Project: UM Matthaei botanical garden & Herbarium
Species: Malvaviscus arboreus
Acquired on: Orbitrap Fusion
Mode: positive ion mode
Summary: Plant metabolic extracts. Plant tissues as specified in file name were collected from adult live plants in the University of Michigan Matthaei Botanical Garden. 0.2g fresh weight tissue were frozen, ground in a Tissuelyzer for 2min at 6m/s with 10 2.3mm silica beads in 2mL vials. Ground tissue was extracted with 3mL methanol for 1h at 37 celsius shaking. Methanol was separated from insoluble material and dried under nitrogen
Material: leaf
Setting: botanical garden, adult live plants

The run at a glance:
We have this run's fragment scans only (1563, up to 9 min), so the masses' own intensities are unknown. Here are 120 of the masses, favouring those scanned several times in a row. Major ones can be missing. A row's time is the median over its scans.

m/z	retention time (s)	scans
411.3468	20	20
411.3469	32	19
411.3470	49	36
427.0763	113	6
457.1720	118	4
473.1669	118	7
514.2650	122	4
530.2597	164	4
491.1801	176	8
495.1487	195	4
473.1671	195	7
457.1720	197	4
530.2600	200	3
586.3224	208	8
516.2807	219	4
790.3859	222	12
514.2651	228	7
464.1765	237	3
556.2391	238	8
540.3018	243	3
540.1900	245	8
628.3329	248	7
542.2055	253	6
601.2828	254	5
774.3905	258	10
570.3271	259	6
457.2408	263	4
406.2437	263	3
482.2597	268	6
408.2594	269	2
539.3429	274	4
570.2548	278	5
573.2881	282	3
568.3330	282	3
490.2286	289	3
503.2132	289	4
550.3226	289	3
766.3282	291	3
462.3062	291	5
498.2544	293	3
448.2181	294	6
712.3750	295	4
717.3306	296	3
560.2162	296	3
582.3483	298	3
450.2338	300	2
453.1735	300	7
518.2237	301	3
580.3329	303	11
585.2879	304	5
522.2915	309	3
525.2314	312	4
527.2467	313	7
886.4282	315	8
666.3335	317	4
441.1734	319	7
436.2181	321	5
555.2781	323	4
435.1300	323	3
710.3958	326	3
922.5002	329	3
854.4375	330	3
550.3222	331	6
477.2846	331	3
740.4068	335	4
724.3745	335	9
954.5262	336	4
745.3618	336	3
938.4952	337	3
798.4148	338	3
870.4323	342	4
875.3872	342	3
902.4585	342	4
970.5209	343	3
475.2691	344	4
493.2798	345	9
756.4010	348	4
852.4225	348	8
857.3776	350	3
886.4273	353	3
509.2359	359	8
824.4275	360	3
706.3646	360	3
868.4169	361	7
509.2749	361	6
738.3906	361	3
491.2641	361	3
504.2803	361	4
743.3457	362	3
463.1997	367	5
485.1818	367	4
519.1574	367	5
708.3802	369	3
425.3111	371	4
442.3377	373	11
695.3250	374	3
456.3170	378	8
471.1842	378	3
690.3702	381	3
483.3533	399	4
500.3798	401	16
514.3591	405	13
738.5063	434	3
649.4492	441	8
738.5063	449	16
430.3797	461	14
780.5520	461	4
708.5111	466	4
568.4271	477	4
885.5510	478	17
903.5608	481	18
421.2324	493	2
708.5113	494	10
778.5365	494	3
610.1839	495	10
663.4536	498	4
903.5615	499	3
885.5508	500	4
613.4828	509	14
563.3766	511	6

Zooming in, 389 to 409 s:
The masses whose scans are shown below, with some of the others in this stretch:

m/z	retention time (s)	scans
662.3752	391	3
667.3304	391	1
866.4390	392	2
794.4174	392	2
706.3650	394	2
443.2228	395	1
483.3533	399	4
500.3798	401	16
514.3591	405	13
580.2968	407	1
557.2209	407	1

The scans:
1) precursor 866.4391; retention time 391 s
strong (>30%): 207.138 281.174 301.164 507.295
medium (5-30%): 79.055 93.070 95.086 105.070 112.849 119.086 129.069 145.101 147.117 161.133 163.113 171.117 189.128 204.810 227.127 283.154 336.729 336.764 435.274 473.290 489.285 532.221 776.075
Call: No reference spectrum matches. No formula scored well. Small ions: 171.117 C13H15+, 163.113 C11H15O+, 161.133 C12H17+, 147.117 C11H15+, 145.101 C11H13+, 129.069 C10H9+, 119.086 C9H11+, 105.070 C8H9+, 95.086 C7H11+, 93.070 C7H9+, 79.055 C6H7+.

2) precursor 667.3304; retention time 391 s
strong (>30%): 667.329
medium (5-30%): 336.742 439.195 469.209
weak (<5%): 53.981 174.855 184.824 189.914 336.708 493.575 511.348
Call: Composition C32H52NaO13+; not identified further. A better scan would help confirm this. Confidence 0.93.
Annotated peaks: 667.329 = C32H52NaO13+ precursor | 469.209 = C23H33O10+ loss of C9H19NaO3

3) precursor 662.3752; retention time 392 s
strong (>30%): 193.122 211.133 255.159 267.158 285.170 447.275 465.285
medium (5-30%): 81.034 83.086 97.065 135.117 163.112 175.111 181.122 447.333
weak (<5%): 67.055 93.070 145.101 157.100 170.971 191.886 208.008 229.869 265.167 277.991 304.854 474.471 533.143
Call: Ion C32H56NO13+, likely [M+NH4]+ of C32H52O13; structure open. Confidence 0.84.
Annotated peaks: 465.285 = C26H41O7+ loss of C6H15NO6 | 447.333 = C24H47O7+ | 285.170 = C15H25O5+ | 267.158 = C15H23O4+ | 255.159 = C14H23O4+ | 211.133 = C12H19O3+ | 208.008 = C5H6NO8+ | 193.122 = C12H17O2+ | 181.122 = C11H17O2+ | 175.111 = C12H15O+ | 163.112 = C11H15O+ | 157.100 = C12H13+ | 145.101 = C11H13+ | 135.117 = C10H15+ | 97.065 = C6H9O+ | 93.070 = C7H9+ | 83.086 = C6H11+ | 81.034 = C5H5O+

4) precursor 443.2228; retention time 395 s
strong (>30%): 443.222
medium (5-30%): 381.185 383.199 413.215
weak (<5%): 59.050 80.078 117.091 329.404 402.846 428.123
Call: Composition C16H32N6NaO7+; not identified further. A better scan would help confirm this.

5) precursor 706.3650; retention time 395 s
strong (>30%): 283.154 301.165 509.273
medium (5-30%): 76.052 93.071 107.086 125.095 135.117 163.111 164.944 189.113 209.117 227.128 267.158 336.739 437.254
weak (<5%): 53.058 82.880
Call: A weak lead: MGDG 24:5;O5, C33H52O15, [M+NH4]+. Confidence 0.54.
Annotated peaks: 509.273 = C27H41O9+ loss of C6H15NO6 | 437.254 = C24H37O7+ | 301.165 = C15H25O6+ | 283.154 = C15H23O5+ | 267.158 = C15H23O4+ | 227.128 = C12H19O4+ | 209.117 = C12H17O3+ | 189.113 = C9H17O4+ | 163.111 = C11H15O+ | 135.117 = C10H15+ | 125.095 = C8H13O+ | 107.086 = C8H11+ | 93.071 = C7H9+

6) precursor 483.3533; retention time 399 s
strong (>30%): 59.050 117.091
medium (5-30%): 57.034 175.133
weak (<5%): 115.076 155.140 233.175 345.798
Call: [M+H]+, C24H50O9, CC(O)COC(C)COC(C)COC(C)COC(C)COC(C)COC(C)COC(C)CO, PPG (8) [level 2]. (Organic oxygen compounds / Organooxygen compounds).
Annotated peaks: 233.175 = C12H25O4+ | 175.133 = C9H19O3+ | 117.091 = C6H13O2+ | 115.076 = C6H11O2+ | 59.050 = C3H7O+ | 57.034 = C3H5O+

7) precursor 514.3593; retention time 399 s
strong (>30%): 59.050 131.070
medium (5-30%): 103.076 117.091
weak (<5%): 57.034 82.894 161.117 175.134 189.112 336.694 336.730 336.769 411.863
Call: Ion C24H52NO10+, likely [M+NH4]+ of C24H48O10; structure open. Confidence 0.98.
Structure candidates for C24H48O10 [M+NH4]+, most likely first: 16% CC(O)COC(C)COC(C)COC(C)COC(C)COC(C)COC(C)COC(C)C(=O)O (in silico) | 8% CC(O)COC(C)COC(C)COC(C)C(=O)OC(C)COC(C)COC(C)COC(C)CO | 4% CC(O)COC(C)COC(C)COC(C)COC(C)COC(C)COC(C)COCCC(=O)O | 72% something else
Annotated peaks: 189.112 = C9H17O4+ | 131.070 = C6H11O3+ | 117.091 = C6H13O2+ | 103.076 = C5H11O2+ | 59.050 = C3H7O+

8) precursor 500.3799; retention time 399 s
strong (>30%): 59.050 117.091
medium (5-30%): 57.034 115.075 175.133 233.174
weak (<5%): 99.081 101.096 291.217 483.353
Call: Elutes with scan 6, and the two masses fit one molecule, C24H50O9, as [M+H]+ there and [M+NH4]+ here. [M+NH4]+ of C24H50O9, probably PPG (8), CC(O)COC(C)COC(C)COC(C)COC(C)COC(C)COC(C)COC(C)CO. Confidence 0.72. Class: Organooxygen compounds.
Structure candidates for C24H50O9 [M+NH4]+, most likely first: 72% PPG (8), CC(O)COC(C)COC(C)COC(C)COC(C)COC(C)COC(C)COC(C)CO | 6% CC(O)COC(C)COC(C)COC(C)COCC(C)OCC(C)OCC(C)OCC(C)O | 22% something else
Annotated peaks: 233.174 = C12H25O4+ | 175.133 = C9H19O3+ | 117.091 = C6H13O2+ | 115.075 = C6H11O2+ | 59.050 = C3H7O+ | 57.034 = C3H5O+

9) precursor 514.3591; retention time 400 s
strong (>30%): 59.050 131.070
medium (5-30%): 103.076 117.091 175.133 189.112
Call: Ion C24H52NO10+, likely [M+NH4]+ of C24H48O10; structure open. Confidence 0.98.
Structure candidates for C24H48O10 [M+NH4]+, most likely first: 16% CC(O)COC(C)COC(C)COC(C)COC(C)COC(C)COC(C)COC(C)C(=O)O (in silico) | 8% CC(O)COC(C)COC(C)COC(C)C(=O)OC(C)COC(C)COC(C)COC(C)CO | 4% CC(O)COC(C)COC(C)COC(C)COC(C)COC(C)COC(C)COCCC(=O)O | 72% something else
Annotated peaks: 189.112 = C9H17O4+ | 175.133 = C9H19O3+ | 131.070 = C6H11O3+ | 117.091 = C6H13O2+ | 103.076 = C5H11O2+ | 59.050 = C3H7O+

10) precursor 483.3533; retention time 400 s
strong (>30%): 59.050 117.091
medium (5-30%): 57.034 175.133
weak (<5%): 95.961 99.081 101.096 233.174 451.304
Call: PPG (8), C24H50O9, [M+H]+, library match (level 2). SMILES CC(O)COC(C)COC(C)COC(C)COC(C)COC(C)COC(C)COC(C)CO Stereochemistry is not determined. Class: Organic oxygen compounds > Organooxygen compounds.
Annotated peaks: 175.133 = C9H19O3+ | 117.091 = C6H13O2+ | 101.096 = C6H13O+ | 99.081 = C6H11O+ | 59.050 = C3H7O+ | 57.034 = C3H5O+

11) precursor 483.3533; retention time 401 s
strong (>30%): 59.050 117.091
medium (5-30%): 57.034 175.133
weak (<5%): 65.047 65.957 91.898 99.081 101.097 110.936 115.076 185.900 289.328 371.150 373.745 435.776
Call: C24H50O9, seen as [M+H]+. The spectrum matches PPG (8), CC(O)COC(C)COC(C)COC(C)COC(C)COC(C)COC(C)COC(C)CO (MSI level 2). Belongs to Organic oxygen compounds / Organooxygen compounds.
Annotated peaks: 175.133 = C9H19O3+ | 117.091 = C6H13O2+ | 115.076 = C6H11O2+ | 101.097 = C6H13O+ | 99.081 = C6H11O+ | 59.050 = C3H7O+ | 57.034 = C3H5O+

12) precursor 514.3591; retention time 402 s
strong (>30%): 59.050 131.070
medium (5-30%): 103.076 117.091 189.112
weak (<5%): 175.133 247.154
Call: Ion C24H52NO10+, likely [M+NH4]+ of C24H48O10; structure open. Confidence 0.98.
Structure candidates for C24H48O10 [M+NH4]+, most likely first: 16% CC(O)COC(C)COC(C)COC(C)COC(C)COC(C)COC(C)COC(C)C(=O)O (in silico) | 8% CC(O)COC(C)COC(C)COC(C)C(=O)OC(C)COC(C)COC(C)COC(C)CO | 4% CC(O)COC(C)COC(C)COC(C)COC(C)COC(C)COC(C)COCCC(=O)O | 72% something else
Annotated peaks: 189.112 = C9H17O4+ | 131.070 = C6H11O3+ | 117.091 = C6H13O2+ | 103.076 = C5H11O2+ | 59.050 = C3H7O+

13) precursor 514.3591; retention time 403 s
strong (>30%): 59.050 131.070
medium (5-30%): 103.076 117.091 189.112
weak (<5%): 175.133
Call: Ion C24H52NO10+, likely [M+NH4]+ of C24H48O10; structure open. Confidence 0.98.
Structure candidates for C24H48O10 [M+NH4]+, most likely first: 16% CC(O)COC(C)COC(C)COC(C)COC(C)COC(C)COC(C)COC(C)C(=O)O (in silico) | 8% CC(O)COC(C)COC(C)COC(C)C(=O)OC(C)COC(C)COC(C)COC(C)CO | 4% CC(O)COC(C)COC(C)COC(C)COC(C)COC(C)COC(C)COCCC(=O)O | 72% something else
Annotated peaks: 189.112 = C9H17O4+ | 131.070 = C6H11O3+ | 117.091 = C6H13O2+ | 103.076 = C5H11O2+ | 59.050 = C3H7O+

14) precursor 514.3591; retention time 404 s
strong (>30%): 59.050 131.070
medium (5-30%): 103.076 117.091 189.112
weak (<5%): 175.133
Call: Ion C24H52NO10+, likely [M+NH4]+ of C24H48O10; structure open. Confidence 0.98.
Structure candidates for C24H48O10 [M+NH4]+, most likely first: 16% CC(O)COC(C)COC(C)COC(C)COC(C)COC(C)COC(C)COC(C)C(=O)O (in silico) | 8% CC(O)COC(C)COC(C)COC(C)C(=O)OC(C)COC(C)COC(C)COC(C)CO | 4% CC(O)COC(C)COC(C)COC(C)COC(C)COC(C)COC(C)COCCC(=O)O | 72% something else
Annotated peaks: 189.112 = C9H17O4+ | 131.070 = C6H11O3+ | 117.091 = C6H13O2+ | 103.076 = C5H11O2+ | 59.050 = C3H7O+

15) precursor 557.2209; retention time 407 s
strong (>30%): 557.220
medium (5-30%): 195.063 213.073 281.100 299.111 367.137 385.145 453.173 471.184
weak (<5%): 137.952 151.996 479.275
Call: [M+Na]+ of C24H38O13, probably CC(O)CC(=O)OC(C)CC(=O)OC(C)CC(=O)OC(C)CC(=O)OC(C)CC(=O)OC(C)CC(=O)O. Confidence 0.79. Class: Carboxylic acids and derivatives.
Structure candidates for C24H38O13 [M+Na]+, most likely first: 79% CC(O)CC(=O)OC(C)CC(=O)OC(C)CC(=O)OC(C)CC(=O)OC(C)CC(=O)OC(C)CC(=O)O | 21% something else
Annotated peaks: 557.220 = C24H38NaO13+ precursor | 471.184 = C20H32NaO11+ loss of C4H6O2 | 453.173 = C20H30NaO10+ loss of C4H8O3 | 367.137 = C16H24NaO8+ loss of C8H14O5 | 299.111 = C12H20NaO7+ | 281.100 = C12H18NaO6+ | 213.073 = C8H14NaO5+ | 195.063 = C8H12NaO4+

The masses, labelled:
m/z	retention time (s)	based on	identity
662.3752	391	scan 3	probably C32H52O13 [M+NH4]+
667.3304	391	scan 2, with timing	probably [M+Na]+ of the molecule that gives 662.3752 (C32H52O13)
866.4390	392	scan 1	not assigned
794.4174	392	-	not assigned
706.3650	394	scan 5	tentatively MGDG 24:5;O5, C33H52O15 [M+NH4]+
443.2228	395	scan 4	probably C16H32N6NaO7+
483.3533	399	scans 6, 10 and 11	putatively PPG (8), C24H50O9 [M+H]+, usually a lab contaminant
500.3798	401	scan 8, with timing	probably [M+NH4]+ of the molecule that gives 483.3533 (putatively PPG (8)), usually a lab contaminant
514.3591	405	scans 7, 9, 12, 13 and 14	probably C24H48O10 [M+NH4]+
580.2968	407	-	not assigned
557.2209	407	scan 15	likely CC(O)CC(=O)OC(C)CC(=O)OC(C)CC(=O)OC(C)CC(=O)OC(C)CC(=O)OC(C)CC(=O)O, C24H38O13 [M+Na]+, usually a lab contaminant

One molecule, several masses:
- At 391 s, 2 masses probably come from one molecule, C32H52O13: 662.3752 [M+NH4]+ and 667.3304 [M+Na]+.
- At 399 s, 2 masses probably come from one molecule, putatively PPG (8) (C24H50O9), usually a lab contaminant: 483.3533 [M+H]+ and 500.3798 [M+NH4]+.